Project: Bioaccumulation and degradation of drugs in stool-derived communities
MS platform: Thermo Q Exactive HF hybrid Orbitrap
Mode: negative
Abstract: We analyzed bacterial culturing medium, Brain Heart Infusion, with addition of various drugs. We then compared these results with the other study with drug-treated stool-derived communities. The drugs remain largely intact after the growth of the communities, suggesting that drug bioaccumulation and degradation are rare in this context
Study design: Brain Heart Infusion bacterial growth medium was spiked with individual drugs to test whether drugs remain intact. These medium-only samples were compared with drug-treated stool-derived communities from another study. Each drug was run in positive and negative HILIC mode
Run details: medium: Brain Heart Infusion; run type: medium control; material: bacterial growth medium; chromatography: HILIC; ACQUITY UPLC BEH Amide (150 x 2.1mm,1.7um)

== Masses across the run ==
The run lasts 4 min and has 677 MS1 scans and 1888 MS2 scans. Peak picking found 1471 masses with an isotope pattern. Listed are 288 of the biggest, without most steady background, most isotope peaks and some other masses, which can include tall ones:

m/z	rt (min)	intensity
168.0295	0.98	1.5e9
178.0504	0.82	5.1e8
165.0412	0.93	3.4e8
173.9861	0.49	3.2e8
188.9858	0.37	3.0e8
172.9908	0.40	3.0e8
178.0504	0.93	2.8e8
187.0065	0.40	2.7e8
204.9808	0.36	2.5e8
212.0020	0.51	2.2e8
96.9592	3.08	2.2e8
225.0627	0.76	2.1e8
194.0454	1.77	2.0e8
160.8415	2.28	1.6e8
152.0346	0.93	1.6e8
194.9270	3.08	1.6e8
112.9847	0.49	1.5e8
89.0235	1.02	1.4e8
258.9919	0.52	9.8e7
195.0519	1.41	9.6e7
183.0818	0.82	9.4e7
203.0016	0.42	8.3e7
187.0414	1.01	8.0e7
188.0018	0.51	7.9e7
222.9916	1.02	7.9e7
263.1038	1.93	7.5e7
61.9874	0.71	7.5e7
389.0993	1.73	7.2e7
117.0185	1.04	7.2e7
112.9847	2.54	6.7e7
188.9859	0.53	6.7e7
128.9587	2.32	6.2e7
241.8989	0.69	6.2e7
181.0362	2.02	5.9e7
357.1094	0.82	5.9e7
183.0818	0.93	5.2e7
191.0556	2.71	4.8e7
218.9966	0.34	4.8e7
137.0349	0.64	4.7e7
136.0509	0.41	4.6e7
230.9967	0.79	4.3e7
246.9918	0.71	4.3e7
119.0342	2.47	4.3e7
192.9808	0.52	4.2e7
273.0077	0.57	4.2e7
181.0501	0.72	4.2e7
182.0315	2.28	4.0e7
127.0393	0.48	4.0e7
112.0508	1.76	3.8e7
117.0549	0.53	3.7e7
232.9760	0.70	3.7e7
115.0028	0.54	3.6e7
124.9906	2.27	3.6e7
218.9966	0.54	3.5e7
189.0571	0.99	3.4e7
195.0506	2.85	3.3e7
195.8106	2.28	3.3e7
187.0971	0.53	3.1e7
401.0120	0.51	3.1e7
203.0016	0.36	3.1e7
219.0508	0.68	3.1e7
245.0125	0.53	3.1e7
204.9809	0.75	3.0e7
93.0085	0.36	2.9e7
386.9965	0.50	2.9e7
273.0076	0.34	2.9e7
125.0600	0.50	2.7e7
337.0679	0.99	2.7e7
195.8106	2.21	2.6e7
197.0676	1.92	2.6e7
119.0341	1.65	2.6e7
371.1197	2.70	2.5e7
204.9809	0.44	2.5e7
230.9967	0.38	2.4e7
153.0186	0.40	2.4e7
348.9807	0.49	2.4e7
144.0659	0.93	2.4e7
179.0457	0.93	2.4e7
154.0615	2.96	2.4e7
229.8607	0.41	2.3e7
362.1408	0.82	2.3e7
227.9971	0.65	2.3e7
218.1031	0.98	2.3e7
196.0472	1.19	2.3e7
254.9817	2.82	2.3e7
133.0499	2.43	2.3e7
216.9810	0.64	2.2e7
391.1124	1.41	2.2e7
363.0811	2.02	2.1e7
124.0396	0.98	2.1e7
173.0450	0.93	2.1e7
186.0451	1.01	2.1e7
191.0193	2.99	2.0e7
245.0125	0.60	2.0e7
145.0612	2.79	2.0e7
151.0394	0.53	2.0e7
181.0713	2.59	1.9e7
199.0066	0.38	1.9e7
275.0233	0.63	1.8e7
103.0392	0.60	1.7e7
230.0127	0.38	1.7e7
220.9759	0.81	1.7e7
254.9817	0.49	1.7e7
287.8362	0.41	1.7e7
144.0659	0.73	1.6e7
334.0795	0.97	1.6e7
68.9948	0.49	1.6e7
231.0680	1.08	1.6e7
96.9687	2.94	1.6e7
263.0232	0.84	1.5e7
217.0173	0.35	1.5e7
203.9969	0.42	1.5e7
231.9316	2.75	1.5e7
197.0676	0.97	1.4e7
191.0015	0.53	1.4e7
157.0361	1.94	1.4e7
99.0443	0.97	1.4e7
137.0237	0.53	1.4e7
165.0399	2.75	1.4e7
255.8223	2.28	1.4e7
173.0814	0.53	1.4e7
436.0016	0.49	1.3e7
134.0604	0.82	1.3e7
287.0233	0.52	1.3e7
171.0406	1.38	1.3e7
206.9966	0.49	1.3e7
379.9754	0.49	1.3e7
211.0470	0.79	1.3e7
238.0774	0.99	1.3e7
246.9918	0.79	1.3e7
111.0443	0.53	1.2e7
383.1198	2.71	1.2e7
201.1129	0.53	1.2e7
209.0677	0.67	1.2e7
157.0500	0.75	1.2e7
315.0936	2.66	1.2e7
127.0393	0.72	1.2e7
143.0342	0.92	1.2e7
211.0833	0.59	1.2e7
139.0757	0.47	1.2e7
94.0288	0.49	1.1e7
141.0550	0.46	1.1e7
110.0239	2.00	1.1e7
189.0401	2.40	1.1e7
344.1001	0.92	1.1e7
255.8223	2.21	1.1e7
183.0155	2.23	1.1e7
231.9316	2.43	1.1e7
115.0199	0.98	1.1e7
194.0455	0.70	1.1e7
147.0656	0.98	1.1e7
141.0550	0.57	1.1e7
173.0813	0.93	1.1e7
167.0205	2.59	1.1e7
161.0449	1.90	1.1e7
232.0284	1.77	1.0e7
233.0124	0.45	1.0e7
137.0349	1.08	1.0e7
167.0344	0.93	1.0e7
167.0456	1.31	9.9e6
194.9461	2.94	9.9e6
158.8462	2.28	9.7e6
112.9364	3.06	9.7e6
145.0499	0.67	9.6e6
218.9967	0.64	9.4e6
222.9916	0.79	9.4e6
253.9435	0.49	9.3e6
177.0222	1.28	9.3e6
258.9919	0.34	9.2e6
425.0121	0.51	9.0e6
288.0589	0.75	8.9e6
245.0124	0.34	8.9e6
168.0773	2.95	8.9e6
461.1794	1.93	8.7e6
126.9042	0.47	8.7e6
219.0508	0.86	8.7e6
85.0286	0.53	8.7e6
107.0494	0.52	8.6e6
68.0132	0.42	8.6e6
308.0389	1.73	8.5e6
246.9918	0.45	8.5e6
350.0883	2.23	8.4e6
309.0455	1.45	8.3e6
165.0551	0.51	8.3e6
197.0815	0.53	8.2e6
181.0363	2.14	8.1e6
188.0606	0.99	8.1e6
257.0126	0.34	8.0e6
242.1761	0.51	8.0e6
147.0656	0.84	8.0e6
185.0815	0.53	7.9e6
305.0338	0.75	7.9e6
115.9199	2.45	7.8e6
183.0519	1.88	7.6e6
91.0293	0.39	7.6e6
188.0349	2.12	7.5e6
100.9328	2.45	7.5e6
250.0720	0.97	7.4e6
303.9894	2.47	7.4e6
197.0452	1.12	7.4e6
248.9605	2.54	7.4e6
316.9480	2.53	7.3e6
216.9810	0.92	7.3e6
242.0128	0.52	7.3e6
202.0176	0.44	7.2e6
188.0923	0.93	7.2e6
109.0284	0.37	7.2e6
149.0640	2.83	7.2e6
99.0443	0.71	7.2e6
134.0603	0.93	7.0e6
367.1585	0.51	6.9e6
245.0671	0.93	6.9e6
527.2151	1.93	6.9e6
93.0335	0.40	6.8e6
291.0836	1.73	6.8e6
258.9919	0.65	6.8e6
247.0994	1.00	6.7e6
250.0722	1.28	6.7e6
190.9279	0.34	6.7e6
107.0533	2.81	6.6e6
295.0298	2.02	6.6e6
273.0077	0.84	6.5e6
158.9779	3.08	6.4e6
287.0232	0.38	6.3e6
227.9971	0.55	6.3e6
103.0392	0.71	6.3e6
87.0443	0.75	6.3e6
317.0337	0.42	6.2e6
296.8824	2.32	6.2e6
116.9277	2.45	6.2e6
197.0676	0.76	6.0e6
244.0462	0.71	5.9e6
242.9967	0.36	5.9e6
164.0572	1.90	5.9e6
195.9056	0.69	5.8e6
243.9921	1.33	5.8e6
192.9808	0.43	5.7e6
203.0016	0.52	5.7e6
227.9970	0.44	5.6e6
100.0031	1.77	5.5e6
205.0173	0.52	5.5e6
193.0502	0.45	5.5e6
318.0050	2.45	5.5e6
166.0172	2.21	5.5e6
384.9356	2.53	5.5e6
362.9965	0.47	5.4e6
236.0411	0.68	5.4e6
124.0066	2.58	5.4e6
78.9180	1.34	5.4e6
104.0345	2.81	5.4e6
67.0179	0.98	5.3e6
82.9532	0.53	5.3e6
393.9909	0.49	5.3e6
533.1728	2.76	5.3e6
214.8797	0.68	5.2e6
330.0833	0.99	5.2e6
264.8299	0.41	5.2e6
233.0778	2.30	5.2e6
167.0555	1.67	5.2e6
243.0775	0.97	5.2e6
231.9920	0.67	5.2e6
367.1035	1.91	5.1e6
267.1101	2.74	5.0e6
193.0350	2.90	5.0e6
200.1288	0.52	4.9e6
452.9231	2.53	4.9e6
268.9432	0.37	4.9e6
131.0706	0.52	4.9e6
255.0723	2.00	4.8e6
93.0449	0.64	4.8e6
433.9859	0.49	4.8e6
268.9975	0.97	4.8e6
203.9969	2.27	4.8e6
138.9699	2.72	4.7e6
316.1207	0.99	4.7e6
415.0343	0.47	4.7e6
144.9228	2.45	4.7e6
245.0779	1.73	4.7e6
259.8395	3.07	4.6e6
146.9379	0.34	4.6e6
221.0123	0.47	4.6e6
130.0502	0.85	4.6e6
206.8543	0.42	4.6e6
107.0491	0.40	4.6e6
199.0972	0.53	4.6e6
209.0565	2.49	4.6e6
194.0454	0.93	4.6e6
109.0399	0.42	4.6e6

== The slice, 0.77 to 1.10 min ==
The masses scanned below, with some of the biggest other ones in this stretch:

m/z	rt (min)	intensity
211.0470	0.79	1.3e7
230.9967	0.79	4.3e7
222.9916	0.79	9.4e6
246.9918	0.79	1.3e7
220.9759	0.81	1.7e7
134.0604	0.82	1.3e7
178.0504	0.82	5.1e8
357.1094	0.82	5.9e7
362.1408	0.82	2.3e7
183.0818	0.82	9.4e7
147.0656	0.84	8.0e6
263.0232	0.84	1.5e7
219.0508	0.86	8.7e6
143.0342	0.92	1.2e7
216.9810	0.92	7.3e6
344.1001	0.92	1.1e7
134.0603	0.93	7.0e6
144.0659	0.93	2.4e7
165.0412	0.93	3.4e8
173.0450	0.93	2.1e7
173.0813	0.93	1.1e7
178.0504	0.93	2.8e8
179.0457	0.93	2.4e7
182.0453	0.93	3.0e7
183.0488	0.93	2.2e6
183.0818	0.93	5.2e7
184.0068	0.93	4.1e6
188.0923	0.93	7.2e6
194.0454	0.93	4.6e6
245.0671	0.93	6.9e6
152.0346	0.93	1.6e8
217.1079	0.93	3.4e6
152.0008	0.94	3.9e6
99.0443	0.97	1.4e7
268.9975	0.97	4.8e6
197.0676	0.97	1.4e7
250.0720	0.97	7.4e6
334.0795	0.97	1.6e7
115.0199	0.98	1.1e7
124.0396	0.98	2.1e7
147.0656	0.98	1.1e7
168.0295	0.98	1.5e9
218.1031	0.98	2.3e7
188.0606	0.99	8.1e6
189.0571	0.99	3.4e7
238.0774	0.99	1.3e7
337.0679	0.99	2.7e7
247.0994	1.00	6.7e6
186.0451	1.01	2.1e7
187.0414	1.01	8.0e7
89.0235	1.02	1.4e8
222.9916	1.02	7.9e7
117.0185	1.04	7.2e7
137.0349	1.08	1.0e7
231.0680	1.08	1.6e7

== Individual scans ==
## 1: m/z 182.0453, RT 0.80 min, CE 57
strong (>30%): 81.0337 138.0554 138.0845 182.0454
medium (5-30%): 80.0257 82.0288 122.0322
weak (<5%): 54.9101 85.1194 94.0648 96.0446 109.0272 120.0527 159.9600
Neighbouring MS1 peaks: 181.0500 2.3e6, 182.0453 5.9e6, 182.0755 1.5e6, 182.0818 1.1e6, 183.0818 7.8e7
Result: Likely formula C8H9NO4 ([M-H]-, ion C8H8NO4-). Class: Carboxylic acids and derivatives.
Structure candidates for C8H9NO4 [M-H]-, most likely first:
- Dihydroxyphenylglycine, NC(C(=O)O)c1cc(O)cc(O)c1 0.09
- 2-(4-hydroxy-3-methyl-6-oxo-1H-pyridin-2-yl)acetic acid, Cc1c(O)cc(O)nc1CC(=O)O 0.06
- 2-[(5-methylfuran-2-carbonyl)amino]acetic acid, Cc1ccc(C(=O)NCC(=O)O)o1 0.05
- other 0.80
Peak assignments:
- 81.0337 = C5H5O- loss of C3H3NO3
- 82.0288 = C4H4NO- loss of C4H4O3
- 94.0648 = C6H8N- loss of C2O4
- 96.0446 = C5H6NO- loss of C3H2O3
- 109.0272 = C6H5O2- loss of C2H3NO2
- 138.0554 = C7H8NO2- loss of CO2
- 182.0454 = C8H8NO4- precursor

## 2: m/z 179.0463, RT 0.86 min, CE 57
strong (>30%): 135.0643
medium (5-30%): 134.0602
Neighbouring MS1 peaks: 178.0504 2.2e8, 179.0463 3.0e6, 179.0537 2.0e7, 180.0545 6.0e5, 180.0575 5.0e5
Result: Tentative formulas, best first: C6H12O4P- 0.57. If right, neutral C6H13O4P, [M-H]-. The spectrum may be mixed.

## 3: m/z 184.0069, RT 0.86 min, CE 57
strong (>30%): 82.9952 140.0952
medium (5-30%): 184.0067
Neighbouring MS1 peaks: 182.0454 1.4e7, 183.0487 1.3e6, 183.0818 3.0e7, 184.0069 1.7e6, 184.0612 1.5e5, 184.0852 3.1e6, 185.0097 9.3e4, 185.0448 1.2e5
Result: Likely 2-(thiophene-2-carbonylamino)acetic acid, O=C(O)CNC(=O)c1cccs1 (C7H7NO3S, [M-H]-). Class: Carboxylic acids and derivatives. The spectrum may be mixed.
Structure candidates for C7H7NO3S [M-H]-, most likely first:
- 2-(thiophene-2-carbonylamino)acetic acid, O=C(O)CNC(=O)c1cccs1 0.76
- other 0.24
Peak assignments:
- 82.9952 = C4H3S- (*c1cccs1)
- 184.0067 = C7H6NO3S- precursor

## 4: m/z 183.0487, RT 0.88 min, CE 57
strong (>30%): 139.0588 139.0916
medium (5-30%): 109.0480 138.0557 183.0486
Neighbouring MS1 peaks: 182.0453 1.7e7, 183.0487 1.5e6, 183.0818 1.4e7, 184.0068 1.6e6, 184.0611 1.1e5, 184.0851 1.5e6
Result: Losses from the precursor: CO2 to 139.0588. The spectrum may be mixed.

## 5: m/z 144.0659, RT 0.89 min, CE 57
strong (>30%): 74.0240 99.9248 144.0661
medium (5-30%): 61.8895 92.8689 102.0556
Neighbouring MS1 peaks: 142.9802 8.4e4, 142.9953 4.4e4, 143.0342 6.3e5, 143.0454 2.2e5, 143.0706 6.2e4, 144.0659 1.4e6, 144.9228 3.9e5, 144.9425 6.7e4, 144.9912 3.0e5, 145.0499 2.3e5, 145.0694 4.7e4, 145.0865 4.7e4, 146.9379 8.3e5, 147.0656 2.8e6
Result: The ion is C6H10NO3-.
Peak assignments:
- 74.0240 = C2H4NO2- loss of C4H6O
- 102.0556 = C4H8NO2- loss of C2H2O
- 144.0661 = C6H10NO3- precursor

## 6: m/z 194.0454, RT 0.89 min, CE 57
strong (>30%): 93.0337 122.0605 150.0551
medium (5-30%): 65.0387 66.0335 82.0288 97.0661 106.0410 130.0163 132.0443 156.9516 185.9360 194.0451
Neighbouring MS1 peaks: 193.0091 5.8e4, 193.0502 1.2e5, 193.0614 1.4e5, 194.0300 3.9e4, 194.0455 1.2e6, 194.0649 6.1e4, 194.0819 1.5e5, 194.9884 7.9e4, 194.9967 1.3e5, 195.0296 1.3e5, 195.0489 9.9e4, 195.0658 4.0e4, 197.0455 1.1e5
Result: The ion is C9H8NO4-.
Peak assignments:
- 65.0387 = C5H5- loss of C4H3NO4
- 66.0335 = C4H4N- loss of C5H4O4
- 82.0288 = C4H4NO- loss of C5H4O3
- 93.0337 = C6H5O- loss of C3H3NO3
- 122.0605 = C7H8NO- loss of C2O3
- 132.0443 = C8H6NO- loss of CH2O3
- 150.0551 = C8H8NO2- loss of CO2
- 194.0451 = C9H8NO4- precursor

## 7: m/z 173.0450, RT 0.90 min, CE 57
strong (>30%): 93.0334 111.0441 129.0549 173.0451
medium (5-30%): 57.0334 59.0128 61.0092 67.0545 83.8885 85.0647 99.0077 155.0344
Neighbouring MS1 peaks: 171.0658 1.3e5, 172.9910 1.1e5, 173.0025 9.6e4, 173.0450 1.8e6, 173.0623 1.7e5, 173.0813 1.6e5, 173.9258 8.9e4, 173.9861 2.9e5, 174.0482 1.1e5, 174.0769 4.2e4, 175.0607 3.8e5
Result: The ion is C7H9O5-.
Peak assignments:
- 57.0334 = C3H5O- loss of C4H4O4
- 59.0128 = C2H3O2- loss of C5H6O3
- 67.0545 = C5H7- loss of C2H2O5
- 85.0647 = C5H9O- loss of C2O4
- 93.0334 = C6H5O- loss of CH4O4
- 99.0077 = C4H3O3- loss of C3H6O2
- 111.0441 = C6H7O2- loss of CH2O3
- 129.0549 = C6H9O3- loss of CO2
- 155.0344 = C7H7O4- loss of H2O
- 173.0451 = C7H9O5- precursor

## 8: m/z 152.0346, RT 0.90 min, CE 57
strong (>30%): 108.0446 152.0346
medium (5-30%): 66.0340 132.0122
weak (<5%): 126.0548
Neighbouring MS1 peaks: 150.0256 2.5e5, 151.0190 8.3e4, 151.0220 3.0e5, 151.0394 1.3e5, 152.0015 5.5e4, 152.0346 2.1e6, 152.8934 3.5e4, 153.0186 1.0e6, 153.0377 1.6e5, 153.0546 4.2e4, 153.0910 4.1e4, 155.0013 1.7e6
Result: Likely formula C7H7NO3 ([M-H]-, ion C7H6NO3-).
Structure candidates for C7H7NO3 [M-H]-, most likely first:
- 3-amino-5-hydroxybenzoic acid, Nc1cc(O)cc(C(=O)O)c1 0.13
- 1-Methyl-6-oxo-1,6-dihydropyridine-3-carboxylic acid, Cn1cc(C(=O)O)ccc1=O 0.09
- 7-oxo-1-azabicyclo[3.2.0]hept-2-ene-3-carboxylic acid, O=C(O)C1=CN2C(=O)CC2C1 0.03
- other 0.75
Peak assignments:
- 66.0340 = C4H4N- loss of C3H2O3
- 108.0446 = C6H6NO- loss of CO2
- 152.0346 = C7H6NO3- precursor

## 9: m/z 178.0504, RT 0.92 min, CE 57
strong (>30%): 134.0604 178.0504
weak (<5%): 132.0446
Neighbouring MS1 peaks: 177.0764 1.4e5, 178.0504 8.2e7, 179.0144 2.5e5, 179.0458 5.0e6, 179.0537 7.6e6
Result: The ion is C9H8NO3-.
Peak assignments:
- 132.0446 = C8H6NO- loss of CH2O2
- 134.0604 = C8H8NO- loss of CO2
- 178.0504 = C9H8NO3- precursor

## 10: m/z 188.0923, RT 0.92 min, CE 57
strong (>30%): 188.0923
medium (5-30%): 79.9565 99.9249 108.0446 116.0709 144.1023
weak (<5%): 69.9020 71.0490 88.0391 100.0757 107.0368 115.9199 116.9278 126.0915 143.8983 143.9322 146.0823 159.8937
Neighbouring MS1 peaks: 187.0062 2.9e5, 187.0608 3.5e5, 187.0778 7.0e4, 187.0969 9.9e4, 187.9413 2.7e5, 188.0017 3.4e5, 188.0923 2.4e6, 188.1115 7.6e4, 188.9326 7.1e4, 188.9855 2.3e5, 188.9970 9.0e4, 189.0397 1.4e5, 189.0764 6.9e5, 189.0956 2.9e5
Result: Likely formula C8H15NO4 ([M-H]-, ion C8H14NO4-). Class: Carboxylic acids and derivatives.
Structure candidates for C8H15NO4 [M-H]-, most likely first:
- N-Lactoyl-valine (N-Lac-Val), CC(O)C(=O)NC(C(=O)O)C(C)C 0.30
- 2-[(2-methoxyacetyl)amino]-3-methylbutanoic acid, COCC(=O)NC(C(=O)O)C(C)C 0.04
- 1-carboxyethylvaline, CC(NC(C(=O)O)C(C)C)C(=O)O 0.04
- other 0.62
Peak assignments:
- 71.0490 = C4H7O- loss of C4H7NO3
- 88.0391 = C3H6NO2- loss of C5H8O2
- 100.0757 = C5H10NO- loss of C3H4O3
- 108.0446 = C6H6NO-
- 116.0709 = C5H10NO2- loss of C3H4O2
- 126.0915 = C7H12NO- loss of CH2O3
- 144.1023 = C7H14NO2- loss of CO2
- 146.0823 = C6H12NO3- loss of C2H2O
- 188.0923 = C8H14NO4- precursor

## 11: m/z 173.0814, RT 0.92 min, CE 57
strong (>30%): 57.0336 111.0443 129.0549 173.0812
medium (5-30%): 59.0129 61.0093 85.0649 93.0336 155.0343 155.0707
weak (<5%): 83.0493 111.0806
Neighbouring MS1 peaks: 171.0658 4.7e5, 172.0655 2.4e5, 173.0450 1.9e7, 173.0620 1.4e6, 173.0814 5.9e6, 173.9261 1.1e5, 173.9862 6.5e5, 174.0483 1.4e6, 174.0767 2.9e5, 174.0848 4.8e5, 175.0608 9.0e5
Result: The ion is C8H13O4-.
Peak assignments:
- 57.0336 = C3H5O- loss of C5H8O3
- 59.0129 = C2H3O2- loss of C6H10O2
- 83.0493 = C5H7O- loss of C3H6O3
- 85.0649 = C5H9O- loss of C3H4O3
- 93.0336 = C6H5O-
- 111.0443 = C6H7O2- loss of C2H6O2
- 111.0806 = C7H11O- loss of CH2O3
- 129.0549 = C6H9O3- loss of C2H4O
- 155.0707 = C8H11O3- loss of H2O
- 173.0812 = C8H13O4- precursor

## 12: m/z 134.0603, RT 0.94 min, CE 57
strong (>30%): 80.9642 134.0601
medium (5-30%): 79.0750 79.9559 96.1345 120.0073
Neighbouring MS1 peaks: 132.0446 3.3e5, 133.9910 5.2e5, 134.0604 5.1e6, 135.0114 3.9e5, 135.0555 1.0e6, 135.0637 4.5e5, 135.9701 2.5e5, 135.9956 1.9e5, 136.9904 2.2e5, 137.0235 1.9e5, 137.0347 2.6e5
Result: Elutes with scan 9, whose fragments include this mass, so it may be a piece formed before the scan. Going by this scan only: Tentative composition C8H8NO-.

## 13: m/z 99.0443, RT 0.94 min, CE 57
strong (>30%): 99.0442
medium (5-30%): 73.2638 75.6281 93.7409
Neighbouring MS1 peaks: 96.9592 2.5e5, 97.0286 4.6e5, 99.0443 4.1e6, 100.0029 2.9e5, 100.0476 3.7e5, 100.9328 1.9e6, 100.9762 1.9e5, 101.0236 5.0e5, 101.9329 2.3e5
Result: The ion is C5H7O2-. May be an in-source fragment.

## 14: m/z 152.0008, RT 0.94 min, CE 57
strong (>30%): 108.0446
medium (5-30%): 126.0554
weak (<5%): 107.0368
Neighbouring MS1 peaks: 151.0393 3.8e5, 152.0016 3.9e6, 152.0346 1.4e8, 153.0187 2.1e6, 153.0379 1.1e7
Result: The ion is C3H6NO4S-. Another ion of the same compound would help confirm this. Much of the strong signal is not assigned to this ion. The spectrum may be mixed.

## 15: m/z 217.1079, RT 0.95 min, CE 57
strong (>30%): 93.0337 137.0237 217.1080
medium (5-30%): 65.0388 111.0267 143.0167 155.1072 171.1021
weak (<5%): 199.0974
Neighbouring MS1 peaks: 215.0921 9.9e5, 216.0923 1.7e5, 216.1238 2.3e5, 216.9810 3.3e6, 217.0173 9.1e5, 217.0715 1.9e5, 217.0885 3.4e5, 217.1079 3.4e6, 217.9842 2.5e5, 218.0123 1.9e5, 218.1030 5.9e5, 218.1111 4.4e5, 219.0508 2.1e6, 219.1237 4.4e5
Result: Tentative composition C10H17O5-. The spectrum may be mixed.
Peak assignments:
- 65.0388 = C5H5- loss of C5H12O5
- 93.0337 = C6H5O-
- 137.0237 = C7H5O3-
- 155.1072 = C9H15O2- loss of CH2O3
- 171.1021 = C9H15O3- loss of CH2O2
- 199.0974 = C10H15O4- loss of H2O
- 217.1080 = C10H17O5- precursor

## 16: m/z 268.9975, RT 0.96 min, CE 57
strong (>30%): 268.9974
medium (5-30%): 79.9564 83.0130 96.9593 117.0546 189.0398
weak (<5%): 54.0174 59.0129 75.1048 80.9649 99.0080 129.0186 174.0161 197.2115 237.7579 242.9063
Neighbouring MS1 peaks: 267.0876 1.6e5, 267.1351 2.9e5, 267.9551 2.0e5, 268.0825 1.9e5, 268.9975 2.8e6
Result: Likely formula C6H8O7S ([M+HCOO]-, ion C7H9O9S-). Another ion of the same compound would help confirm this.
Peak assignments:
- 59.0129 = C2H3O2-
- 80.9649 = HO3S- loss of C7H8O6
- 83.0130 = C4H3O2- loss of C3H6O7S
- 96.9593 = HO4S- loss of C7H8O5
- 99.0080 = C4H3O3- loss of C3H6O6S
- 117.0546 = C5H9O3- loss of C2O6S
- 129.0186 = C5H5O4- loss of C2H4O5S
- 189.0398 = C7H9O6- loss of SO3
- 268.9974 = C7H9O9S- precursor

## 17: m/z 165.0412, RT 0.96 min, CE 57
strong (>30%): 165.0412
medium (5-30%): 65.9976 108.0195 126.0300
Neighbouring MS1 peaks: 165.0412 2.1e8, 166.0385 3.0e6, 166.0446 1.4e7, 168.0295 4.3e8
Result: The ion is C6H5N4O2-.
Peak assignments:
- 65.9976 = C3NO- loss of C3H5N3O
- 108.0195 = C4H2N3O- loss of C2H3NO
- 126.0300 = C4H4N3O2- loss of C2HN
- 165.0412 = C6H5N4O2- precursor

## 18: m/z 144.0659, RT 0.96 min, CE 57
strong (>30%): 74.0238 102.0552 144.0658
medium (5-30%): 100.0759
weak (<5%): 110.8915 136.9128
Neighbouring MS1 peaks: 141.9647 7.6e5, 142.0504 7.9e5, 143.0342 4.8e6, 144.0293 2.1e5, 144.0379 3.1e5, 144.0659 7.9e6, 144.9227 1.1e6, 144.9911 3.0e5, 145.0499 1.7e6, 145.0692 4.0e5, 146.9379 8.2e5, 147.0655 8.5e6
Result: The ion is C6H10NO3-. Class: Carboxylic acids and derivatives.
Peak assignments:
- 74.0238 = C2H4NO2- loss of C4H6O
- 100.0759 = C5H10NO- loss of CO2
- 102.0552 = C4H8NO2- loss of C2H2O
- 144.0658 = C6H10NO3- precursor

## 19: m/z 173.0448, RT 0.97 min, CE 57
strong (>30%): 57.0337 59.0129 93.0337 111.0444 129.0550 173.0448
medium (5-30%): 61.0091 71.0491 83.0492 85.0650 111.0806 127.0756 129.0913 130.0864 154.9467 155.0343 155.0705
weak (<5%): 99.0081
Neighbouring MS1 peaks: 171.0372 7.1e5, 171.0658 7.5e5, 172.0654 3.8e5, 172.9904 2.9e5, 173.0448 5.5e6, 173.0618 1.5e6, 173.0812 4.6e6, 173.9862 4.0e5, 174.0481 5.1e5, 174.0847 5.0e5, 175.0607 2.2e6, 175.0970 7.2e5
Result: The ion is C7H9O5-.
Peak assignments:
- 57.0337 = C3H5O- loss of C4H4O4
- 59.0129 = C2H3O2- loss of C5H6O3
- 71.0491 = C4H7O- loss of C3H2O4
- 83.0492 = C5H7O- loss of C2H2O4
- 85.0650 = C5H9O- loss of C2O4
- 93.0337 = C6H5O- loss of CH4O4
- 99.0081 = C4H3O3- loss of C3H6O2
- 111.0444 = C6H7O2- loss of CH2O3
- 129.0550 = C6H9O3- loss of CO2
- 155.0343 = C7H7O4- loss of H2O
- 173.0448 = C7H9O5- precursor

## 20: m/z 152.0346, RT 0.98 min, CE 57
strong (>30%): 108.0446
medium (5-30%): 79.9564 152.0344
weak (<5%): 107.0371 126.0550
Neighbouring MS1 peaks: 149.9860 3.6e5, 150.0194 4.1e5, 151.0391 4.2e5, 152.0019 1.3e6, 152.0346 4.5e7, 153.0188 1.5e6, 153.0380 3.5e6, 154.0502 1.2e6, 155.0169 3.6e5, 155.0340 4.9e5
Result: Likely formula C7H7NO3 ([M-H]-, ion C7H6NO3-).
Structure candidates for C7H7NO3 [M-H]-, most likely first:
- 3-amino-5-hydroxybenzoic acid, Nc1cc(O)cc(C(=O)O)c1 0.13
- 1-Methyl-6-oxo-1,6-dihydropyridine-3-carboxylic acid, Cn1cc(C(=O)O)ccc1=O 0.09
- 7-oxo-1-azabicyclo[3.2.0]hept-2-ene-3-carboxylic acid, O=C(O)C1=CN2C(=O)CC2C1 0.03
- other 0.75
Peak assignments:
- 108.0446 = C6H6NO- loss of CO2
- 152.0344 = C7H6NO3- precursor

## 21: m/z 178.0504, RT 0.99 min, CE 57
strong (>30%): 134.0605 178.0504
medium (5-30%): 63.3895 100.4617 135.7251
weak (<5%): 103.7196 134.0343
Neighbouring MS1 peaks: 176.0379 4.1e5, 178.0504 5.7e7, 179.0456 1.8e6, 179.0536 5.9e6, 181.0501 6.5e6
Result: Likely formula C9H9NO3 ([M-H]-, ion C9H8NO3-).
Structure candidates for C9H9NO3 [M-H]-, most likely first:
- Hippuric acid, O=C(O)CNC(=O)c1ccccc1 0.14
- 4-Acetamidobenzoic acid, CC(=O)Nc1ccc(C(=O)O)cc1 0.10
- other 0.76
Peak assignments:
- 134.0605 = C8H8NO- loss of CO2
- 178.0504 = C9H8NO3- precursor

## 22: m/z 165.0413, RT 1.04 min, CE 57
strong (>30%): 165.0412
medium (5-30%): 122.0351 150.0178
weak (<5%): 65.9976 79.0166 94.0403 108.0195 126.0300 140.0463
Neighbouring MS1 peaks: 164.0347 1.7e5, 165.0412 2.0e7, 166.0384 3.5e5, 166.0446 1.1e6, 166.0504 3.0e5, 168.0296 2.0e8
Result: Likely formula C6H6N4O2 ([M-H]-, ion C6H5N4O2-).
Structure candidates for C6H6N4O2 [M-H]-, most likely first:
- 3-Methylxanthine, Cn1c(=O)[nH]c(=O)c2[nH]cnc21 0.39
- 7-methylxanthine, Cn1cnc2nc(O)nc(O)c21 0.06
- 4-methyl-1H-pyrazolo[4,5-d]pyrimidine-5,7-dione, Cn1c(=O)[nH]c(=O)c2[nH]ncc21 0.06
- 3-methyl-7,9-dihydropurine-6,8-dione, Cn1cnc(=O)c2[nH]c(=O)[nH]c21 0.05
- other 0.44
Peak assignments:
- 65.9976 = C3NO- loss of C3H5N3O
- 94.0403 = C4H4N3- loss of C2HNO2
- 108.0195 = C4H2N3O- loss of C2H3NO
- 122.0351 = C5H4N3O- loss of HNCO
- 126.0300 = C4H4N3O2- loss of C2HN
- 165.0412 = C6H5N4O2- precursor

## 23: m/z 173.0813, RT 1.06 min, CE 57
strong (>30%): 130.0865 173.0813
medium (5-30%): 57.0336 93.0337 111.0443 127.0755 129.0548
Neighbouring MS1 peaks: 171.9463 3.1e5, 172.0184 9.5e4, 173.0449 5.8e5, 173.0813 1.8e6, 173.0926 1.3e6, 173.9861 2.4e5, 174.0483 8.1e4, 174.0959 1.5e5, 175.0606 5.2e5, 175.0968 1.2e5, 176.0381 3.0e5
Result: Tentative composition C8H13O4-. Much of the strong signal is not assigned to this ion. The spectrum may be mixed.

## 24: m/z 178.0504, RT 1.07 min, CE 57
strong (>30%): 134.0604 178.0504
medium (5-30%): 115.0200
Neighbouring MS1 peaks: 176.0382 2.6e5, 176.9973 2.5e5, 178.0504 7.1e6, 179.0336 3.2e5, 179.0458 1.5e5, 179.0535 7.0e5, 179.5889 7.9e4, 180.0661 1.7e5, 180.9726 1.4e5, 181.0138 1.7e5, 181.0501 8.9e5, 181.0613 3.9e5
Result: Likely formula C9H9NO3 ([M-H]-, ion C9H8NO3-).
Structure candidates for C9H9NO3 [M-H]-, most likely first:
- O=C(O)c1cc2c(nc1O)CCC2 0.12
- 4-Acetamidobenzoic acid, CC(=O)Nc1ccc(C(=O)O)cc1 0.09
- Hippuric acid, O=C(O)CNC(=O)c1ccccc1 0.09
- other 0.70
Peak assignments:
- 134.0604 = C8H8NO- loss of CO2
- 178.0504 = C9H8NO3- precursor

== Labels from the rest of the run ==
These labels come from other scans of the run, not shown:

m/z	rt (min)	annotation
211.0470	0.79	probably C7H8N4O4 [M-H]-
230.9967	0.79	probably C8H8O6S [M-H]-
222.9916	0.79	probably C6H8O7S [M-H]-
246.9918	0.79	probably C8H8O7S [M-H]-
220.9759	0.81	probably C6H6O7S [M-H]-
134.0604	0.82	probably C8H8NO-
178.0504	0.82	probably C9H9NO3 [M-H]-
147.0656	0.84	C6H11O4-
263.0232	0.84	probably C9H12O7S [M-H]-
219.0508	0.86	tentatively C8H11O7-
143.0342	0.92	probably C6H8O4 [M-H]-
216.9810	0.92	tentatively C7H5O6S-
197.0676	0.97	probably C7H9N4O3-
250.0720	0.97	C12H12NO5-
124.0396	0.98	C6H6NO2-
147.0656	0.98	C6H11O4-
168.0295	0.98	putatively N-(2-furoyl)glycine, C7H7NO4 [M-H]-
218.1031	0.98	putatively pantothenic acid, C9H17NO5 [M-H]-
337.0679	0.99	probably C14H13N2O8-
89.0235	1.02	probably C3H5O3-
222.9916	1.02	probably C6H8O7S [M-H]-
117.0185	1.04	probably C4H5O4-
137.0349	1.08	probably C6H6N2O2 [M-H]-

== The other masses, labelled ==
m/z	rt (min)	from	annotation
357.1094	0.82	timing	probably [2M-H]- of the molecule that gives 178.0504 (C9H9NO3)
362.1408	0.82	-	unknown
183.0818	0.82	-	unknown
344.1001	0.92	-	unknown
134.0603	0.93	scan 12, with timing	C8H8NO-, probably an in-source fragment of the molecule that gives 178.0504 (C9H9NO3)
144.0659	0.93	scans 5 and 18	C6H10NO3-
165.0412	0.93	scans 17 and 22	probably C6H6N4O2 [M-H]-
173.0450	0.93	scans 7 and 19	C7H9O5-
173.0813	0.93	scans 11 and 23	C8H13O4-
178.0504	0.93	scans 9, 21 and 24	probably C9H9NO3 [M-H]-
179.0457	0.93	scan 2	unknown
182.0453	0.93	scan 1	probably C8H9NO4 [M-H]-
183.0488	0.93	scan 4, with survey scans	probably an isotope peak of 182.0453
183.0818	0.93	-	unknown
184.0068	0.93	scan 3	likely 2-(thiophene-2-carbonylamino)acetic acid, C7H7NO3S [M-H]- (the spectrum may be mixed)
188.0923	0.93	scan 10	probably C8H15NO4 [M-H]-
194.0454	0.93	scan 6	C9H8NO4-
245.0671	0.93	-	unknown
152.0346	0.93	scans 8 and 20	probably C7H7NO3 [M-H]-
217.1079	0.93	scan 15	tentatively C10H17O5- (the spectrum may be mixed)
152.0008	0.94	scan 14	probably C3H6NO4S- (the spectrum may be mixed)
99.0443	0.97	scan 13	probably C5H7O2-
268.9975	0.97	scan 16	probably C6H8O7S [M+HCOO]-
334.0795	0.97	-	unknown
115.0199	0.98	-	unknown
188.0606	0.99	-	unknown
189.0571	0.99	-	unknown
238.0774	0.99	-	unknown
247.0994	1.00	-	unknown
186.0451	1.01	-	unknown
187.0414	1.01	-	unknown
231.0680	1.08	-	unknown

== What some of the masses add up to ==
- At 0.82 min, 2 masses probably come from one molecule, C9H9NO3: 178.0504 [M-H]- and 357.1094 [2M-H]-.
- At 0.93 min, 2 masses probably come from one molecule, C9H9NO3: 178.0504 [M-H]- and 134.0603 fragment.